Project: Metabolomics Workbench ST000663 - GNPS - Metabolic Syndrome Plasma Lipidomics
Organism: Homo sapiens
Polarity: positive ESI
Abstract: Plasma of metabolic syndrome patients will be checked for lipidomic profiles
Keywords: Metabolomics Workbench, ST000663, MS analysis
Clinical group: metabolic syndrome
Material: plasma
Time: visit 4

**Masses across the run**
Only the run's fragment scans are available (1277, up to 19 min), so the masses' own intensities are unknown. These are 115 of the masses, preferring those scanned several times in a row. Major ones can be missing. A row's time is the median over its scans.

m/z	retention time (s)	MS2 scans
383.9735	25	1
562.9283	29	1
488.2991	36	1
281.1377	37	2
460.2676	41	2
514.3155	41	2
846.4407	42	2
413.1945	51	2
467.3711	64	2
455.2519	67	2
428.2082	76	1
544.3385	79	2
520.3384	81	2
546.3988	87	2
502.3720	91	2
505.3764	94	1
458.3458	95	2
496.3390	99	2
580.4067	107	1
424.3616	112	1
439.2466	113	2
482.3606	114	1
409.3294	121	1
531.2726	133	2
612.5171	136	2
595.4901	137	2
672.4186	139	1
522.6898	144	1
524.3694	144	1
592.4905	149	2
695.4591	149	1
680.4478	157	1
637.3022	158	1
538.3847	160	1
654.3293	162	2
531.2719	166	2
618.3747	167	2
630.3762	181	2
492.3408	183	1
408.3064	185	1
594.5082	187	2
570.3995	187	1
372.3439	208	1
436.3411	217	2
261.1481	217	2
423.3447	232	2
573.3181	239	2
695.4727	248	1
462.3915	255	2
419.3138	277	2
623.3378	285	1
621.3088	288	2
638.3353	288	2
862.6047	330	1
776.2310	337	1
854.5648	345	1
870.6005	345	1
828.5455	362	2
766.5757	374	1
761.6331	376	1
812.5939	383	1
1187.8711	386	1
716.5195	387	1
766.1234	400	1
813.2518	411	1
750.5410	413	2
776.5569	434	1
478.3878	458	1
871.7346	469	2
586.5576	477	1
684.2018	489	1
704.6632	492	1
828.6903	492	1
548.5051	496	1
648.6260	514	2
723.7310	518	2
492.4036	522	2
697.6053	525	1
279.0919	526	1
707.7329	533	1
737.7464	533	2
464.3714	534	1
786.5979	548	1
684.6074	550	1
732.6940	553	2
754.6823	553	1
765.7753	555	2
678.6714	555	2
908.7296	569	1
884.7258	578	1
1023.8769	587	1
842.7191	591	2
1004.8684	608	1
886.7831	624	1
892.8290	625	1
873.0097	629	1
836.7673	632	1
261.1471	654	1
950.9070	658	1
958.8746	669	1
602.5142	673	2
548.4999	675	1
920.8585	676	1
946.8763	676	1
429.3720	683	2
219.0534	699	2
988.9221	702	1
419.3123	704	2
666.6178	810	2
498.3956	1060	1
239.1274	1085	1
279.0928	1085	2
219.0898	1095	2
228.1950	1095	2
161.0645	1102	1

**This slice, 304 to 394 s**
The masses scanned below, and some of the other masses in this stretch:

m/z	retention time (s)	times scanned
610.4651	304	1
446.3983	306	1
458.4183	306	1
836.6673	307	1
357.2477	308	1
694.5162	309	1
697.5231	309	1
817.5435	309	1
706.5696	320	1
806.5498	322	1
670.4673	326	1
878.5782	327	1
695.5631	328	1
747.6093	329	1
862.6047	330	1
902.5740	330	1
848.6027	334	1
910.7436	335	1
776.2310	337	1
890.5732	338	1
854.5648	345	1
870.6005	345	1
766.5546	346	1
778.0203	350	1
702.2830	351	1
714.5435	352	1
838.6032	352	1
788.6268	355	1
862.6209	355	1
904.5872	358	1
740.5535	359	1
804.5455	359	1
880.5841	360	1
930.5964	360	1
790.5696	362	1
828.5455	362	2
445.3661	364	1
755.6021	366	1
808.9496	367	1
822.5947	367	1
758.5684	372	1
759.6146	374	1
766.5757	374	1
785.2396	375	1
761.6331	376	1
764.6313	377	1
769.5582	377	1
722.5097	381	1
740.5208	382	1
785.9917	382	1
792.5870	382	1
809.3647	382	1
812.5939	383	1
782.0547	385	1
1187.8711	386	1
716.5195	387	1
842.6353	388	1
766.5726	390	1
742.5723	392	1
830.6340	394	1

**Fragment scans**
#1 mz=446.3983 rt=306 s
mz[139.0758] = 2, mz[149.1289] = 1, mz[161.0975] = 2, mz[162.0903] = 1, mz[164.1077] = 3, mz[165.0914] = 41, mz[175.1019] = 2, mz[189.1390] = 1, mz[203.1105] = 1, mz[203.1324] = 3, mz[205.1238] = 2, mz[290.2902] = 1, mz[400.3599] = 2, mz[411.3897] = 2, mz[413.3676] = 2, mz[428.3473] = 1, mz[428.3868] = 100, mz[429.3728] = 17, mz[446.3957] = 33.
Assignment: Tentative composition C29H52NO2+. Another ion of the same compound would help confirm this. Confidence 0.72.
Peak assignments:
  446.3957 = precursor
  429.3728 = C29H49O2+ (NH3 lost)
  428.3868 = C29H50NO+ (H2O lost)
  165.0914 = C10H13O2+

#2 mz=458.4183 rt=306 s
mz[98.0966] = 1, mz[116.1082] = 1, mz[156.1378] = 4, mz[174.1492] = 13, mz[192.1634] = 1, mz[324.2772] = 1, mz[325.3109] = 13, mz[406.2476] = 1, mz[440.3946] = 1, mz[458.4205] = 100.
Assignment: C27H56NO4+; most likely C27H55NO4 as [M+H]+. No structure assigned. Confidence 0.94. Class: Fatty Acyls.
Candidates for C27H55NO4 [M+H]+, with the chance of each:
  CCCCCCCCCCCCCCCCCC(=O)OC(C)CN(CC(C)O)CC(C)O (in silico) (0.10)
  not listed (0.90)
Peak assignments:
  458.4205 = precursor
  325.3109 = C21H41O2+ (C6H15NO2 lost)
  174.1492 = C9H20NO2+
  156.1378 = C9H18NO+
  116.1082 = C6H14NO+
  98.0966 = C6H12N+

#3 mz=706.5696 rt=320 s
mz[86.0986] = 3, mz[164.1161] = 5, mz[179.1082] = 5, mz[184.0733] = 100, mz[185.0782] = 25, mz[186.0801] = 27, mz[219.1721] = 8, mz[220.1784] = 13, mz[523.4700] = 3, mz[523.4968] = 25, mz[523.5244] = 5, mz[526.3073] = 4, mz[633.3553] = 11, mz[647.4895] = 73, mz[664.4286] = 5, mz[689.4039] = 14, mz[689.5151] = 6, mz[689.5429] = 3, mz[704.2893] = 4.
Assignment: Level 3: PC O-31:0 | C39H80NO7P | [M+H]+. Sum composition; the individual chains are not resolved.
Peak assignments:
  523.5244 = C38H67+
  184.0733 = C5H15NO4P+
  179.1082 = C11H15O2+

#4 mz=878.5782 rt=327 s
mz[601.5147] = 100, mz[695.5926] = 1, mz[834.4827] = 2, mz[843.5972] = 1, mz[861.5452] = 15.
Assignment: C45H85NO13P+; most likely C45H81O13P as [M+NH4]+. No structure assigned. Confidence 0.99. Class: Glycerophospholipids.
Peak assignments:
  861.5452 = C45H82O13P+ (NH3 lost)

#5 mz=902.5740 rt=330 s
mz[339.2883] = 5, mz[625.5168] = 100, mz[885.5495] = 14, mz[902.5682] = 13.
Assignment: C47H85NO13P+; most likely C47H81O13P as [M+NH4]+. No structure assigned. Confidence 1.00.
Peak assignments:
  902.5682 = precursor
  885.5495 = C47H82O13P+ (NH3 lost)
  339.2883 = C21H39O3+

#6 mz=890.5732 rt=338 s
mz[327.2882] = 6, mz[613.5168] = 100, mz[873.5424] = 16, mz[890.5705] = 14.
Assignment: C46H85NO13P+; most likely C46H81O13P as [M+NH4]+. No structure assigned. Confidence 0.99.
Peak assignments:
  890.5705 = precursor
  613.5168 = C40H69O4+
  327.2882 = C20H39O3+

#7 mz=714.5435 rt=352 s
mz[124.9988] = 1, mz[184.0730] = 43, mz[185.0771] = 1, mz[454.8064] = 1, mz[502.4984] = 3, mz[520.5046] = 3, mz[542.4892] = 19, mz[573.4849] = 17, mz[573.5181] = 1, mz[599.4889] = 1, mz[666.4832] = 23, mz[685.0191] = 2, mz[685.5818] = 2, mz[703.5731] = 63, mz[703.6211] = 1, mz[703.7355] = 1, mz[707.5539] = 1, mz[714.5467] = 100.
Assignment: ether phosphatidylcholine; PC O-32:3; C40H76NO7P; [M+H]+.
Peak assignments:
  714.5467 = precursor
  666.4832 = C38H69NO6P+
  573.4849 = C37H65O4+
  502.4984 = C34H64NO+
  184.0730 = C5H15NO4P+

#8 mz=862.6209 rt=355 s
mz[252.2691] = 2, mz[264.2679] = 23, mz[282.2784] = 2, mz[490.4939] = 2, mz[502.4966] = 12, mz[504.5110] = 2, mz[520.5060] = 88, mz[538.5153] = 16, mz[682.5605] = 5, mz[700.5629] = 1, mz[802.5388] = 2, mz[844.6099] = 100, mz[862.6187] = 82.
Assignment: Ion C46H88NO13+; neutral C46H87NO13, RDBE 4; structure open.
Peak assignments:
  862.6187 = precursor
  844.6099 = C46H86NO12+ (H2O lost)
  682.5605 = C40H76NO7+ (C6H12O6 lost)
  502.4966 = C34H64NO+
  264.2679 = C18H34N+

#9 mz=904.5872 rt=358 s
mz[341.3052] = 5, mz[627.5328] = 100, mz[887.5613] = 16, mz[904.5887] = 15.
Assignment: C47H87NO13P+; most likely C47H83O13P as [M+NH4]+. No structure assigned. Confidence 0.99.
Peak assignments:
  904.5887 = precursor
  887.5613 = C47H84O13P+ (NH3 lost)
  627.5328 = C41H71O4+
  341.3052 = C21H41O3+

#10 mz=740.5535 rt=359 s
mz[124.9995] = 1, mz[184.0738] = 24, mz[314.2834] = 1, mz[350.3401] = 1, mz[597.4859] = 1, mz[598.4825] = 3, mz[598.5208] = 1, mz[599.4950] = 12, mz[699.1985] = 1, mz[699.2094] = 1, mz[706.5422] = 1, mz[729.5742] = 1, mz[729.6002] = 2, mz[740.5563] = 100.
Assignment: [M+H]+ of PC O-34:4, C42H78NO7P (rule-based lipid annotation).
Peak assignments:
  740.5563 = precursor
  598.5208 = C39H68NO3+
  598.4825 = C31H69NO7P+ (C11H10 lost)
  350.3401 = C23H44NO+
  314.2834 = C22H36N+
  184.0738 = C5H15NO4P+

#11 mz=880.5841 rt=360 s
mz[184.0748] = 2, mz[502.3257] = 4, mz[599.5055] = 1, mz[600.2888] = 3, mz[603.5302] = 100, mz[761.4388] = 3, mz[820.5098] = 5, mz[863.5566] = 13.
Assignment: Fragments are those of a phosphatidylinositol. Mass fits PI 36:2, C45H83O13P, as [M+NH4]+.

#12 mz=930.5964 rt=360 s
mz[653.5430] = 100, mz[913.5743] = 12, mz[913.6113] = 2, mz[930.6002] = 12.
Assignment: C49H89NO13P+; most likely C49H85O13P as [M+NH4]+. No structure assigned. Confidence 1.00.

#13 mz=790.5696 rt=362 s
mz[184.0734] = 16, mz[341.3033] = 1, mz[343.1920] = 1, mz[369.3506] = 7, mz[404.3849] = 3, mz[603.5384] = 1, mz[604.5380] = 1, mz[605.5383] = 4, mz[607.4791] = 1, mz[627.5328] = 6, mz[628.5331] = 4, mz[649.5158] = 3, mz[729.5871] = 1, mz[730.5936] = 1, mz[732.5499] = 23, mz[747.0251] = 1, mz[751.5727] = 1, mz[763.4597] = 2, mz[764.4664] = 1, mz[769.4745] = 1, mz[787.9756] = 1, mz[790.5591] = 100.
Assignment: Level 3: PC O-38:7 | C46H80NO7P | [M+H]+.
Peak assignments:
  732.5499 = C44H77O6P+•
  628.5331 = C40H70NO4+ (C6H11O3P lost)
  627.5328 = C41H71O4+ (C5H10NO3P lost)
  369.3506 = C27H45+
  341.3033 = C21H41O3+
  184.0734 = C5H15NO4P+

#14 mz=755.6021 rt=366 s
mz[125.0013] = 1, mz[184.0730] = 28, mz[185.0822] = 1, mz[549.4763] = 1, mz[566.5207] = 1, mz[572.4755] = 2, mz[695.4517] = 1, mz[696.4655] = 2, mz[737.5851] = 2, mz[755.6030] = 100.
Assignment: SM 38:3;O2, C43H83N2O6P, [M+H]+; sphingomyelin by its class-specific fragments.
Peak assignments:
  755.6030 = precursor
  184.0730 = C5H15NO4P+

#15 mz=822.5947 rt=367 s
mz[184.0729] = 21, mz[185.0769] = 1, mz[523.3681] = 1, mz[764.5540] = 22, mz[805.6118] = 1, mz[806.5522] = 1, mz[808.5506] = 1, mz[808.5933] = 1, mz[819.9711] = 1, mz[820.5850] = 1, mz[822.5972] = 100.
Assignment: Precursor ion composition C47H85NO8P+; no structure assigned.
Peak assignments:
  822.5972 = precursor
  184.0729 = C5H15NO4P+

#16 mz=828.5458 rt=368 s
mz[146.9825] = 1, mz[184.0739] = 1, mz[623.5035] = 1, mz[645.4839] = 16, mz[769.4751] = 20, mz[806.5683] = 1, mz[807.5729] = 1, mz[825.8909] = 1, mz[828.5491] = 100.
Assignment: C46H80NNaO8P+; most likely C46H80NO8P as [M+Na]+. No structure assigned. Confidence 0.92.
Peak assignments:
  828.5491 = precursor
  769.4751 = C43H71NaO8P+ (C3H9N lost)

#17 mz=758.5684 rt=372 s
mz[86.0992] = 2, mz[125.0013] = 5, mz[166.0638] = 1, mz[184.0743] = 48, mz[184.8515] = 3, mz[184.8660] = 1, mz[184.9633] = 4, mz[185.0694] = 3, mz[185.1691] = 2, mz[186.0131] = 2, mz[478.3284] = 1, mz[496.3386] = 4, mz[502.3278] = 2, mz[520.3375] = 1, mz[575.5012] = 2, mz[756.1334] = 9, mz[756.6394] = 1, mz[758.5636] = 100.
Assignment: [M+H]+ of PC 34:2, C42H80NO8P (rule-based lipid annotation).
Peak assignments:
  758.5636 = precursor
  496.3386 = C24H51NO7P+
  184.0743 = C5H15NO4P+

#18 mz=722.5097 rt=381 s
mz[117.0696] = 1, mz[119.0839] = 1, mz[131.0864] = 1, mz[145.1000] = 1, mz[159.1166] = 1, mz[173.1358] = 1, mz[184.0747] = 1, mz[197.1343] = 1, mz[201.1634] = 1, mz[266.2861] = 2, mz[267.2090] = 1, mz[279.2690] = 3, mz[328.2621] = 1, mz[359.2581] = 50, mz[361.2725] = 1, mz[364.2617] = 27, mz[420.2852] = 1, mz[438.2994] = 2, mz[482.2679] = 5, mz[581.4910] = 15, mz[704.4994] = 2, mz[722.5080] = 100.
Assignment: C41H73NO7P+; most likely C41H72NO7P as [M+H]+. No structure assigned. Confidence 0.98.
Peak assignments:
  722.5080 = precursor
  704.4994 = C41H71NO6P+ (H2O lost)
  482.2679 = C25H41NO6P+
  359.2581 = C23H35O3+
  279.2690 = C19H35O+
  266.2861 = C18H36N+

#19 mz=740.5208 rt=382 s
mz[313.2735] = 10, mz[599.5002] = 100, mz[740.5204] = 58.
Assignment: The ion is C41H75NO8P+. Confidence 1.00.
Peak assignments:
  740.5204 = precursor
  313.2735 = C19H37O3+

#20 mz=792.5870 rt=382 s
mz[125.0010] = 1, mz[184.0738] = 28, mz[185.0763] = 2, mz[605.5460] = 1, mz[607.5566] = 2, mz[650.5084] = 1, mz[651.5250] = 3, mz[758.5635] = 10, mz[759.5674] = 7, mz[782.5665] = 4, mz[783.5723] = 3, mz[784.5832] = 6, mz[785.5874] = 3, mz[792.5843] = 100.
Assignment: [M+H]+ of PC O-38:6, C46H82NO7P (rule-based lipid annotation).
Peak assignments:
  792.5843 = precursor
  758.5635 = C46H79O6P+•
  184.0738 = C5H15NO4P+

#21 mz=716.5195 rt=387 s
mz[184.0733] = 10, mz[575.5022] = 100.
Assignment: The ion is C39H75NO8P+. Confidence 0.96.
Peak assignments:
  575.5022 = C37H67O4+ (C2H8NO4P lost)
  184.0733 = C5H15NO4P+

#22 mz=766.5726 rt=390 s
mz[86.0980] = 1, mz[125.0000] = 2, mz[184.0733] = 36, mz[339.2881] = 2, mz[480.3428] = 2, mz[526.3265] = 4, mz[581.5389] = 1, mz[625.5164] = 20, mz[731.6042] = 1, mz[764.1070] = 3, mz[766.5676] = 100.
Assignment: Lipid: PC O-36:5 (C44H80NO7P, [M+H]+).
Peak assignments:
  766.5676 = precursor
  526.3265 = C28H49NO6P+
  480.3428 = C24H51NO6P+
  339.2881 = C21H39O3+
  184.0733 = C5H15NO4P+
  125.0000 = C2H6O4P+

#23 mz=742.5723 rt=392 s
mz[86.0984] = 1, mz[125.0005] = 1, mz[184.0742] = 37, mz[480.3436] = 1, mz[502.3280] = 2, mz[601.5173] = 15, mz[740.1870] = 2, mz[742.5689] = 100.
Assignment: Level 3: PC O-34:3 | C42H80NO7P | [M+H]+.
Peak assignments:
  742.5689 = precursor
  601.5173 = C39H69O4+
  502.3280 = C26H49NO6P+
  184.0742 = C5H15NO4P+

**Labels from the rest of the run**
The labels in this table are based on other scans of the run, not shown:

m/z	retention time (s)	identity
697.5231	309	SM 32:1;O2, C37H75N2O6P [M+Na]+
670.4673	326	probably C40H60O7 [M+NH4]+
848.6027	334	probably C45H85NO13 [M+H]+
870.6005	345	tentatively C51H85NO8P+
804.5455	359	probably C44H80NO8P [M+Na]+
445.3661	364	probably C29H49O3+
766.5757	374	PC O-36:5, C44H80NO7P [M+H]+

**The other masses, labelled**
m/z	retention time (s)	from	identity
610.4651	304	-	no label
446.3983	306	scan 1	tentatively C29H52NO2+
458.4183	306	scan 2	probably C27H55NO4 [M+H]+
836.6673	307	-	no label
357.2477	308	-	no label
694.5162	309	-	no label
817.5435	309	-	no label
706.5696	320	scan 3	PC O-31:0, C39H80NO7P [M+H]+
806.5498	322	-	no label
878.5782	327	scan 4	probably C45H81O13P [M+NH4]+
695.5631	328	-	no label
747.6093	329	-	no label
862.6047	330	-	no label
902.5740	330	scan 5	probably C47H81O13P [M+NH4]+
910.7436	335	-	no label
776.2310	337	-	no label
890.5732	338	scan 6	probably C46H81O13P [M+NH4]+
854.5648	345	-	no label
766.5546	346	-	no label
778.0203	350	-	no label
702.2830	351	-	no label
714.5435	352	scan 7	PC O-32:3, C40H76NO7P [M+H]+
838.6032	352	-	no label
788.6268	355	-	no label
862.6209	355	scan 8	C46H88NO13+
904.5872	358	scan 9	probably C47H83O13P [M+NH4]+
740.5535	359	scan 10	PC O-34:4, C42H78NO7P [M+H]+
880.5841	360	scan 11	PI 36:2, C45H83O13P [M+NH4]+
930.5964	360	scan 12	probably C49H85O13P [M+NH4]+
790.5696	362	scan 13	PC O-38:7, C46H80NO7P [M+H]+
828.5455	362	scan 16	probably C46H80NO8P [M+Na]+
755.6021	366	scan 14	SM 38:3;O2, C43H83N2O6P [M+H]+
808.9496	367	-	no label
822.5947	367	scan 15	C47H85NO8P+
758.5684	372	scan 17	PC 34:2, C42H80NO8P [M+H]+
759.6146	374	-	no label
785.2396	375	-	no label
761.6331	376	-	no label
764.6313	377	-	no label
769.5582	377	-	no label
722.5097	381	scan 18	probably C41H72NO7P [M+H]+
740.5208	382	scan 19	C41H75NO8P+
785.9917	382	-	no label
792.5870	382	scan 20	PC O-38:6, C46H82NO7P [M+H]+
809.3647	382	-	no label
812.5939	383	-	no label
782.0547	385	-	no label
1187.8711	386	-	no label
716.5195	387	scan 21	C39H75NO8P+
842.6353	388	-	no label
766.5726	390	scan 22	PC O-36:5, C44H80NO7P [M+H]+
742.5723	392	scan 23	PC O-34:3, C42H80NO7P [M+H]+
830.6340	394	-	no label